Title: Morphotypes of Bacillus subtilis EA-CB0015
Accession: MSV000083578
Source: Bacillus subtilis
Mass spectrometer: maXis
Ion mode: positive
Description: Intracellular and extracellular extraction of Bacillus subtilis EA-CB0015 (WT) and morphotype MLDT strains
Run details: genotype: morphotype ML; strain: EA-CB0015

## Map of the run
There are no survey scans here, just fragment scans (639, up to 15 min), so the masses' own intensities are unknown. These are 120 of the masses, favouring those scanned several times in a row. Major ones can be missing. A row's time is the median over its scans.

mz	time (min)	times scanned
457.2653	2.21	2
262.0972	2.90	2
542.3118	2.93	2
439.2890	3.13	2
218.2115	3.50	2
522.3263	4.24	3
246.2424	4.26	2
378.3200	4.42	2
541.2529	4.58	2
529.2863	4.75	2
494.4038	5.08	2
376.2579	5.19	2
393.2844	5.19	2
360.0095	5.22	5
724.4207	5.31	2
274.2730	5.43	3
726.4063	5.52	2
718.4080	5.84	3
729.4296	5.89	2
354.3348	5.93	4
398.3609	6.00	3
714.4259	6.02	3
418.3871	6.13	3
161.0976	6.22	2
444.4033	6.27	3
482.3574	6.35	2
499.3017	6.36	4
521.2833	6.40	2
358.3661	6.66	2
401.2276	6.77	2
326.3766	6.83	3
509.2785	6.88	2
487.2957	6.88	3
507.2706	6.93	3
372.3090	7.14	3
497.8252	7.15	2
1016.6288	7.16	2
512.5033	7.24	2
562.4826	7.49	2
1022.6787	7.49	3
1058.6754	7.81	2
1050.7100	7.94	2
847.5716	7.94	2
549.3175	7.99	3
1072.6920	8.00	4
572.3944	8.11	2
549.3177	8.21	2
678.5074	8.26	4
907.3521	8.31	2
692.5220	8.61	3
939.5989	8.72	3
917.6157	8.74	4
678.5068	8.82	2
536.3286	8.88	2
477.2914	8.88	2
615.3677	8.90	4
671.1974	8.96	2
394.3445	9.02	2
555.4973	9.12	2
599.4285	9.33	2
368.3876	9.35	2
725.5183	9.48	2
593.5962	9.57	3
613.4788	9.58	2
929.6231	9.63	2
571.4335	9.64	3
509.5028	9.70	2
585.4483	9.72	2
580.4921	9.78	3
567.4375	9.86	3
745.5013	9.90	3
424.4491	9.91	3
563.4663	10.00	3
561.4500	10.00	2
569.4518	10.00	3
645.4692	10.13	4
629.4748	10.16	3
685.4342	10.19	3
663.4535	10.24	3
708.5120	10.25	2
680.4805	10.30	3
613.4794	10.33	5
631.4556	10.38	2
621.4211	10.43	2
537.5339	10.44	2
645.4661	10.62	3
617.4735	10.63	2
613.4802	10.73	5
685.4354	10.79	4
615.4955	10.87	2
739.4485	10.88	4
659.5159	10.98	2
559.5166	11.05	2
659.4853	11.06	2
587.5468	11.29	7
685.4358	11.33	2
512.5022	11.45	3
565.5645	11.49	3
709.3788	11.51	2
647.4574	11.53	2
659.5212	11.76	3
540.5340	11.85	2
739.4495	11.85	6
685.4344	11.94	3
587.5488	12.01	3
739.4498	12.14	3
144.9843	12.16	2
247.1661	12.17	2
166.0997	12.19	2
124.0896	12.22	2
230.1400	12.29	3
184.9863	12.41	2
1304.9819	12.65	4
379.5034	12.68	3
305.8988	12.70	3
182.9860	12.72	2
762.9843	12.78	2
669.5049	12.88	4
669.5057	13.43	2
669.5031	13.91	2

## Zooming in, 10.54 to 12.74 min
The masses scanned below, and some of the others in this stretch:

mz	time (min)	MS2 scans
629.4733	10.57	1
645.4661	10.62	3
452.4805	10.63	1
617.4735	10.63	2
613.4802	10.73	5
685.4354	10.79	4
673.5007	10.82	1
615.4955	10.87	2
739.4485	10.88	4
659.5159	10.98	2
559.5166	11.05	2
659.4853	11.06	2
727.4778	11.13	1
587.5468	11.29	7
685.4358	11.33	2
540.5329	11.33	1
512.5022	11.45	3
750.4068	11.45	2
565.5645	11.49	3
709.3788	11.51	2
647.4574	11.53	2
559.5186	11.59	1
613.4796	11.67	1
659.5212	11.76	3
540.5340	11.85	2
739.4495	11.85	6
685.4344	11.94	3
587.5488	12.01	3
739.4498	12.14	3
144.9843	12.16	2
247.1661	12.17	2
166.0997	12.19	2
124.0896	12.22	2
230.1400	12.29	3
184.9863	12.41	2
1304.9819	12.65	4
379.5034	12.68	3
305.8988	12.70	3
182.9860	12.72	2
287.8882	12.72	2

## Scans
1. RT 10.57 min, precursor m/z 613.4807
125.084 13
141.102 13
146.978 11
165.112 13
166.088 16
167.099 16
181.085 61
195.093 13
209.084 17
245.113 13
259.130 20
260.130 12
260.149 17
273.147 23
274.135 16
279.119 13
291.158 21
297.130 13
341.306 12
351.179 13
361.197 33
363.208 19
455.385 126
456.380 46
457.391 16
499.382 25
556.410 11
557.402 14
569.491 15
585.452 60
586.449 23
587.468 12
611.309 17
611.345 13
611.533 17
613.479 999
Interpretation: Precursor loses C2H4 to 585.452, CO2 to 569.491.

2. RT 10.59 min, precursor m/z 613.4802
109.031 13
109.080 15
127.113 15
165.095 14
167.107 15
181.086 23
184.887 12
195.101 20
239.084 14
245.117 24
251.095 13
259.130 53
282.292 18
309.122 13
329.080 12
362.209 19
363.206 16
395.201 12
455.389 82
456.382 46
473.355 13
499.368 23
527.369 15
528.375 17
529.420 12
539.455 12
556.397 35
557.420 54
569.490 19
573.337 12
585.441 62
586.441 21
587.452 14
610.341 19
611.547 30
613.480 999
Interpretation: Precursor loses CO2 to 569.490, C4H8 to 557.420. By mass alone: 127.113 C8H15O+.

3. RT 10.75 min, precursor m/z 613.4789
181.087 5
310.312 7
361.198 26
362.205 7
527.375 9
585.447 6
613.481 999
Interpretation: Precursor loses C2H4 to 585.447. Candidate ion formulas, none certain: C34H65N2O7+, score 0.17.

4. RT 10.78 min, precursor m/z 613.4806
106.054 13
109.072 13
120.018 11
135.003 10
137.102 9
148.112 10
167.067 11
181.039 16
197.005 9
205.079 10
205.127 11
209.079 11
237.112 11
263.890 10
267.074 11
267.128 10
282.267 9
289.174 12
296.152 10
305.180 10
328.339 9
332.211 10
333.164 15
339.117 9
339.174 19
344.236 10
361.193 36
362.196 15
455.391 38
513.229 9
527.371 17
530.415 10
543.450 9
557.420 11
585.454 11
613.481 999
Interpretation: Precursor loses C2H4 to 585.454, C4H8 to 557.420.

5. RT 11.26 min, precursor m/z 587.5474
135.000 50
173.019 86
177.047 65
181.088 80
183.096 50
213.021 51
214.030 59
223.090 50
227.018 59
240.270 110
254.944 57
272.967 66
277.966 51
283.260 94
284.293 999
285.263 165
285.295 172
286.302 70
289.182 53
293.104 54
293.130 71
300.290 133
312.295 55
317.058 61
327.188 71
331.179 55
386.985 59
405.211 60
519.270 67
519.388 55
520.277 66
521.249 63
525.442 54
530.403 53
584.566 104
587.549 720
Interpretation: Best ion formula, uncertain: C36H72N2NaO2+. Another ion of the same compound would help confirm this. Estimated probability 0.72.
Annotated peaks: 587.549: precursor; 300.290: C18H38NO2+; 284.293: C18H38NO+; 240.270: C16H34N+

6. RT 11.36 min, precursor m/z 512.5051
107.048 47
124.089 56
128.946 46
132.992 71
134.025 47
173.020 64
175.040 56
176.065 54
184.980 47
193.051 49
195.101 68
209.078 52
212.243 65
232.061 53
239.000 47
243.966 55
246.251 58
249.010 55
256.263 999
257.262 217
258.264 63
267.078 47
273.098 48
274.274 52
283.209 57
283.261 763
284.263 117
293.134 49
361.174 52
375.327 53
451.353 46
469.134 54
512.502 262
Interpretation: Best ion formula, uncertain: C32H66NO3+. This scan alone may not settle the call.

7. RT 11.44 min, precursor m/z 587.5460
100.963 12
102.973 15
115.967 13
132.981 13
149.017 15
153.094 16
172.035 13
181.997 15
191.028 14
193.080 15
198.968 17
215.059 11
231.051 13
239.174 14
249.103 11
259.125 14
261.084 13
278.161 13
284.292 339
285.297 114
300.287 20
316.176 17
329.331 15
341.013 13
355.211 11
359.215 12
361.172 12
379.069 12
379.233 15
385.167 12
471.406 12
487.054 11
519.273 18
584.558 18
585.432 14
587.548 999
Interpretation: Best ion formula, uncertain: C36H72N2NaO2+. Another ion of the same compound would help confirm this.

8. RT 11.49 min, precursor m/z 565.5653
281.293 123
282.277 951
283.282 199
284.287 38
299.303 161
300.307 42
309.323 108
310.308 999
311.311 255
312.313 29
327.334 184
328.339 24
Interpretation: Ion formula C36H73N2O2+; adduct and structure open. This scan alone may not settle the call.

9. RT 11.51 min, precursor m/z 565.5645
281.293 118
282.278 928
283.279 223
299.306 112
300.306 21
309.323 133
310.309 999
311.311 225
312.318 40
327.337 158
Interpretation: Likely N-[2-(hexadecanoylamino)ethyl]octadecanamide, CCCCCCCCCCCCCCCCCC(=O)NCCNC(=O)CCCCCCCCCCCCCCC or a close isomer (C36H72N2O2, [M+H]+). Estimated probability 0.73. Likely class: Fatty Acyls.
Annotated peaks: 327.337: C20H43N2O+; 310.309: C20H40NO+; 299.306: C18H39N2O+; 282.278: C18H36NO+

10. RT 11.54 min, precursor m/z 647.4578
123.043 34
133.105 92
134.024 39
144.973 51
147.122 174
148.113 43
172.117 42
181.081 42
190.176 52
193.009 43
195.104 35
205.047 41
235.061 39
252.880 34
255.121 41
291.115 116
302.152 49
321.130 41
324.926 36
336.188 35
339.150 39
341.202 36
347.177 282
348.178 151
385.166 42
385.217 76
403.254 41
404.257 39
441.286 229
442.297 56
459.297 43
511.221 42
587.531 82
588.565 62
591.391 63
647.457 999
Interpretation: Ion formula C42H64O3P+; adduct and structure open. This scan alone may not settle the call.

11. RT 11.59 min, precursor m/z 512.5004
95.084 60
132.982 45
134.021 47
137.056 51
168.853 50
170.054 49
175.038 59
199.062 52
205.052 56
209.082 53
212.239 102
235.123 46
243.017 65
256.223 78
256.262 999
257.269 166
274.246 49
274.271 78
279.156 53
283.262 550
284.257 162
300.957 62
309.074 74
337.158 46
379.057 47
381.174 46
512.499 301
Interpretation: Best ion formula, uncertain: C32H66NO3+. This scan alone may not settle the call.

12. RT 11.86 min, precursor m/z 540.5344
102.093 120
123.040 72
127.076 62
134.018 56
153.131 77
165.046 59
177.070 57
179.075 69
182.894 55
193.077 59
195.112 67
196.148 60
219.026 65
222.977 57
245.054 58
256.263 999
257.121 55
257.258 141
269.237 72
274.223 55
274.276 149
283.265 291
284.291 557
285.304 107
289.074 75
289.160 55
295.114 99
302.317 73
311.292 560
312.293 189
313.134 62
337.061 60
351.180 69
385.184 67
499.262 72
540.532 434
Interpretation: Best ion formula, uncertain: C34H70NO3+. Estimated probability 0.83.
Annotated peaks: 540.532: precursor; 283.265: C18H35O2+; 274.276: C16H36NO2+; 256.263: C16H34NO+; 127.076: C7H11O2+

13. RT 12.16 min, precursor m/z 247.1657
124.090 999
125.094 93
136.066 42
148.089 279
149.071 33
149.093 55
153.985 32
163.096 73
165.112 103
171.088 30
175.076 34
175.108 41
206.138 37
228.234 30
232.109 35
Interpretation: Ion formula C12H19N6+; adduct and structure open. This scan alone may not settle the call. Much of the strong signal is not assigned to this ion.

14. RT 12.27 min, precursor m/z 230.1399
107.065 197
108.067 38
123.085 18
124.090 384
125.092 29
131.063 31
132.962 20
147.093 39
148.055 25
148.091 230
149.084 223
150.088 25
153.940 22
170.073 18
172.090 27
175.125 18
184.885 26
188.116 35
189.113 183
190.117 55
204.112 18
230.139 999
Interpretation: Ion formula C12H16N5+; adduct and structure open. This scan alone may not settle the call.

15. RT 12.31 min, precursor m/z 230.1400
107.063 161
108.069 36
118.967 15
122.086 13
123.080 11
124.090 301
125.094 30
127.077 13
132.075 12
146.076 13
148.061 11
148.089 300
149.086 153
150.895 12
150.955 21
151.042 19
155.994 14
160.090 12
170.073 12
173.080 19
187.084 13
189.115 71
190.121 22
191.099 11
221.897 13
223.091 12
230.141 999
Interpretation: Ion formula C12H16N5+; adduct and structure open. This scan alone may not settle the call.

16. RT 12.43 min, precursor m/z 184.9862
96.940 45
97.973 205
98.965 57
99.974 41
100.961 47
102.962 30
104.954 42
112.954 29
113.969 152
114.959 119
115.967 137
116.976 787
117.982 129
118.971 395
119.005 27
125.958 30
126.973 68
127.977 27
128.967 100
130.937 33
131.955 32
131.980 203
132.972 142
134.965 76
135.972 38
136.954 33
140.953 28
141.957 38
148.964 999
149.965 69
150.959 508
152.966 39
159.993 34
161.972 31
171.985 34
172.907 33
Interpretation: Reads as inorganic or metal-containing ion. Estimated probability 0.80.

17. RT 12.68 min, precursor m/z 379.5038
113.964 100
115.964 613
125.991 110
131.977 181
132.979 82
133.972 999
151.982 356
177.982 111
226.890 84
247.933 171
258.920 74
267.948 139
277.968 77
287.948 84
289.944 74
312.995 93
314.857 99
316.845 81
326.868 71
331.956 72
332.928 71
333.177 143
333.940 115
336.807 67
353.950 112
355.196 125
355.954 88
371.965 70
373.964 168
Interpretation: Reads as inorganic or metal-containing ion. Estimated probability 0.80.

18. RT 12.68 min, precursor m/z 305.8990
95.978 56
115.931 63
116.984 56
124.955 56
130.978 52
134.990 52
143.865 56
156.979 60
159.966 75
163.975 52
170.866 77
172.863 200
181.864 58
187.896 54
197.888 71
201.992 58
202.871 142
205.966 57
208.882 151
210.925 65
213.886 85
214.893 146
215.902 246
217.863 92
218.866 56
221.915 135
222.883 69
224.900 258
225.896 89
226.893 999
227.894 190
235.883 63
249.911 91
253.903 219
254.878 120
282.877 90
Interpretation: Reads as inorganic or metal-containing ion. This scan alone may not settle the call. Estimated probability 0.78.

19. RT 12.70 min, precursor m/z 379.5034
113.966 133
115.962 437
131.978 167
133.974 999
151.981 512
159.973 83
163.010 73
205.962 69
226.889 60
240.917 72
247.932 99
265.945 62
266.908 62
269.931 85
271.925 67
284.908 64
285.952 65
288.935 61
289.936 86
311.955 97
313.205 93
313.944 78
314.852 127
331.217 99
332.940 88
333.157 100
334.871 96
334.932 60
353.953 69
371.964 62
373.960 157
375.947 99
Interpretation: Reads as inorganic or metal-containing ion. This scan alone may not settle the call. Estimated probability 0.78.

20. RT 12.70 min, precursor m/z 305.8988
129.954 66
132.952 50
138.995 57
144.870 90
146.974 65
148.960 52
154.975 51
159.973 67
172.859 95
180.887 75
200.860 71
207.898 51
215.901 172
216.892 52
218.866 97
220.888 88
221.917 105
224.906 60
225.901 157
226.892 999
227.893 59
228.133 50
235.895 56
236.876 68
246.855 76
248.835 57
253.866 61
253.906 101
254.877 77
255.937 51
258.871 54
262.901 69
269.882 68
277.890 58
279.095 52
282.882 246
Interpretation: Reads as inorganic or metal-containing ion. This scan alone may not settle the call. Estimated probability 0.78.

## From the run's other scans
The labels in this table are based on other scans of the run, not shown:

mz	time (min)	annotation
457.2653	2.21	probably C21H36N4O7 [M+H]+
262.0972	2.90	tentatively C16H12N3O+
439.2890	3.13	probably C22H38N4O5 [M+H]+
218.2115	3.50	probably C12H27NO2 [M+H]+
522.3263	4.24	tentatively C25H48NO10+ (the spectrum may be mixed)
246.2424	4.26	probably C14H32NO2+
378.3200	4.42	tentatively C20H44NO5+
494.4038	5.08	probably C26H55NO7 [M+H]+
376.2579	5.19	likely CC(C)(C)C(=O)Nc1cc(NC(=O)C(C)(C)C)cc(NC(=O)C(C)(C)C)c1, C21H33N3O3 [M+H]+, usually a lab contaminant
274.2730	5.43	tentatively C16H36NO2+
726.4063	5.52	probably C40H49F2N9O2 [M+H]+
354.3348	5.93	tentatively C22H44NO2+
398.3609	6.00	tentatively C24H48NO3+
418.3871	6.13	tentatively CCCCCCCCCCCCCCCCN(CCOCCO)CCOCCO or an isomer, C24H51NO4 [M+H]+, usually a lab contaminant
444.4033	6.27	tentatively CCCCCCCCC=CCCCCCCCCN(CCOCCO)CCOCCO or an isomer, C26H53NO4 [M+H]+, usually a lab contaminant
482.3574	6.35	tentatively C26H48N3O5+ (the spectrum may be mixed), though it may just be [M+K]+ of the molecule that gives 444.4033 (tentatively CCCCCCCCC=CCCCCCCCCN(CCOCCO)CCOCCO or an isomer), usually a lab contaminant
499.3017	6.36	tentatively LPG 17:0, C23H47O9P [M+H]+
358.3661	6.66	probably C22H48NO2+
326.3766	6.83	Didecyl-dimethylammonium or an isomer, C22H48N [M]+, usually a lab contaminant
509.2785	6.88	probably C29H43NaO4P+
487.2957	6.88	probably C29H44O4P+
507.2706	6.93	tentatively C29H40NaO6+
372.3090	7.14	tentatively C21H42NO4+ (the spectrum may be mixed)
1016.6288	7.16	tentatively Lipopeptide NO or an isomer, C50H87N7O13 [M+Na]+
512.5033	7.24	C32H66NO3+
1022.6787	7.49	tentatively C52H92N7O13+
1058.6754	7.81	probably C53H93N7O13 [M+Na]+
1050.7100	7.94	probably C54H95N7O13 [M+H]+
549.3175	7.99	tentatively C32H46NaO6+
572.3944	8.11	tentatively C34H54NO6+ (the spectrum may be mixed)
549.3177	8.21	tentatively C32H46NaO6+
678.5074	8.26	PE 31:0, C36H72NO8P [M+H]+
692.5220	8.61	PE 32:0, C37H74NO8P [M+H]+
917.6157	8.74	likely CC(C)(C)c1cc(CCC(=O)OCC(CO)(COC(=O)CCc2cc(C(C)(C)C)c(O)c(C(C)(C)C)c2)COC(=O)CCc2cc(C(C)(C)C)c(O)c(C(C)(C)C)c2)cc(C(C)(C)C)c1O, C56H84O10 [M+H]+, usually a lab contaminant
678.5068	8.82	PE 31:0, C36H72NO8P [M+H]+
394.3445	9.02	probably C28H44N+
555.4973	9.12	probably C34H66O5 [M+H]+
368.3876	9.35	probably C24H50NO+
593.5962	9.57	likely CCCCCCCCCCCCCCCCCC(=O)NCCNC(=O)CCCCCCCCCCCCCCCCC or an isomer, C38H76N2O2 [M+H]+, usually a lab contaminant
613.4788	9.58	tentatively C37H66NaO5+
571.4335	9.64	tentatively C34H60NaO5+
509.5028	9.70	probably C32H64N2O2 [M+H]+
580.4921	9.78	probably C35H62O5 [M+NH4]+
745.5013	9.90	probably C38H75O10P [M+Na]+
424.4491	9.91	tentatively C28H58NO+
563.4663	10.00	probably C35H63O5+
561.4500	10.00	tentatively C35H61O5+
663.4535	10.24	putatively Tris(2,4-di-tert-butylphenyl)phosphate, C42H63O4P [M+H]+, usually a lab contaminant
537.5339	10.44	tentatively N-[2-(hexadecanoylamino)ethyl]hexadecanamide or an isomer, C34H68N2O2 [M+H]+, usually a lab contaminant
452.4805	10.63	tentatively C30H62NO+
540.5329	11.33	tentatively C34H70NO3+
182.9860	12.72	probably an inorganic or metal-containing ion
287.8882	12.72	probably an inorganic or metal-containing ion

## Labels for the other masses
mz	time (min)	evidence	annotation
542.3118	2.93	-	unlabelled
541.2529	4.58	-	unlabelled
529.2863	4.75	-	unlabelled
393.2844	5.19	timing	probably [M+NH4]+ of the molecule that gives 376.2579 (C21H33N3O3), usually a lab contaminant
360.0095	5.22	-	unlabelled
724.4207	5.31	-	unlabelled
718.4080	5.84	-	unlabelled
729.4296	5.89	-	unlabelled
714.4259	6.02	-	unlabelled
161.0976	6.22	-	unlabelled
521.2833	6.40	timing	probably [M+Na]+ of the molecule that gives 499.3017 (tentatively LPG 17:0)
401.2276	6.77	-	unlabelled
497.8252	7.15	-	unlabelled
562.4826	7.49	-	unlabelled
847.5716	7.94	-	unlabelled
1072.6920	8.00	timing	probably [M+Na]+ of the molecule that gives 1050.7100 (C54H95N7O13)
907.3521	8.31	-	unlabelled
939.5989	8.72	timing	probably [M+Na]+ of the molecule that gives 917.6157 (C56H84O10), usually a lab contaminant
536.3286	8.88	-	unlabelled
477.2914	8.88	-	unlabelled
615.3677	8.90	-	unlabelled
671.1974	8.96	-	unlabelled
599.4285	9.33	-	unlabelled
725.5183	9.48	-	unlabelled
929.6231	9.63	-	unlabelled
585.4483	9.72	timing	probably [M+Na]+ of the molecule that gives 580.4921 (C35H62O5)
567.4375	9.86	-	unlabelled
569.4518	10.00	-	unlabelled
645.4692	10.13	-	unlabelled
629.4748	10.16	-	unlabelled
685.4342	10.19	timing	probably [M+Na]+ of the molecule that gives 663.4535 (putatively Tris(2,4-di-tert-butylphenyl)phosphate), usually a lab contaminant
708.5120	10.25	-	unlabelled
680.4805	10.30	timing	probably [M+NH4]+ of the molecule that gives 663.4535 (putatively Tris(2,4-di-tert-butylphenyl)phosphate), usually a lab contaminant
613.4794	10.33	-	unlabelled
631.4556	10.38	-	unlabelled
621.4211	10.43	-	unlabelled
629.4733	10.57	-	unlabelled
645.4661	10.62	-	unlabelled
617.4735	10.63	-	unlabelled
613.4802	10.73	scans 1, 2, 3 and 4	unlabelled
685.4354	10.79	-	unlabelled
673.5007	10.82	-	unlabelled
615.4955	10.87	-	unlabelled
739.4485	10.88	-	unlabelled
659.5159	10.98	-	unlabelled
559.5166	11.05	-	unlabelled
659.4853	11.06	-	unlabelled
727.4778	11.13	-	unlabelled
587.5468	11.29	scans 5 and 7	tentatively C36H72N2NaO2+
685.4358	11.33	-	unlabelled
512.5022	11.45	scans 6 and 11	tentatively C32H66NO3+
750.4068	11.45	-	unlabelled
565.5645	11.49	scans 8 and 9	likely N-[2-(hexadecanoylamino)ethyl]octadecanamide or an isomer, C36H72N2O2 [M+H]+, usually a lab contaminant
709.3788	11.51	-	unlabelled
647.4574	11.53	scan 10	probably C42H64O3P+
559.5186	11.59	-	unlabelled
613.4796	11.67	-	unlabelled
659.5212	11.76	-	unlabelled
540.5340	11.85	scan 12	tentatively C34H70NO3+
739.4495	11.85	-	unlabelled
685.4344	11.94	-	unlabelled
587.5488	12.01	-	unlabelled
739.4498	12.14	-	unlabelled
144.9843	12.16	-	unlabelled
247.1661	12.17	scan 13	probably C12H19N6+ (the spectrum may be mixed)
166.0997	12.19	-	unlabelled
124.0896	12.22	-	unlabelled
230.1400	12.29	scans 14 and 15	probably C12H16N5+
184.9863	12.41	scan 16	probably an inorganic or metal-containing ion
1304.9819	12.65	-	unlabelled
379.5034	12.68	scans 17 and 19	probably an inorganic or metal-containing ion
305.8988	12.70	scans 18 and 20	probably an inorganic or metal-containing ion
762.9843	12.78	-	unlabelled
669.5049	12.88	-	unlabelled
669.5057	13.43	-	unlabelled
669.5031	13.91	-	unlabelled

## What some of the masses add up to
- At 5.19 min, 2 masses probably come from one molecule, likely CC(C)(C)C(=O)Nc1cc(NC(=O)C(C)(C)C)cc(NC(=O)C(C)(C)C)c1 (C21H33N3O3), usually a lab contaminant: 376.2579 [M+H]+ and 393.2844 [M+NH4]+.
- At 6.36 min, 2 masses probably come from one molecule, tentatively LPG 17:0 (C23H47O9P): 499.3017 [M+H]+ and 521.2833 [M+Na]+.
- At 7.94 min, 2 masses probably come from one molecule, C54H95N7O13: 1050.7100 [M+H]+ and 1072.6920 [M+Na]+.
- At 8.74 min, 2 masses probably come from one molecule, likely CC(C)(C)c1cc(CCC(=O)OCC(CO)(COC(=O)CCc2cc(C(C)(C)C)c(O)c(C(C)(C)C)c2)COC(=O)CCc2cc(C(C)(C)C)c(O)c(C(C)(C)C)c2)cc(C(C)(C)C)c1O (C56H84O10), usually a lab contaminant: 917.6157 [M+H]+ and 939.5989 [M+Na]+.
- At 9.78 min, 2 masses probably come from one molecule, C35H62O5: 580.4921 [M+NH4]+ and 585.4483 [M+Na]+.
- At 10.24 min, 3 masses probably come from one molecule, putatively Tris(2,4-di-tert-butylphenyl)phosphate (C42H63O4P), usually a lab contaminant: 663.4535 [M+H]+, 685.4342 [M+Na]+ and 680.4805 [M+NH4]+.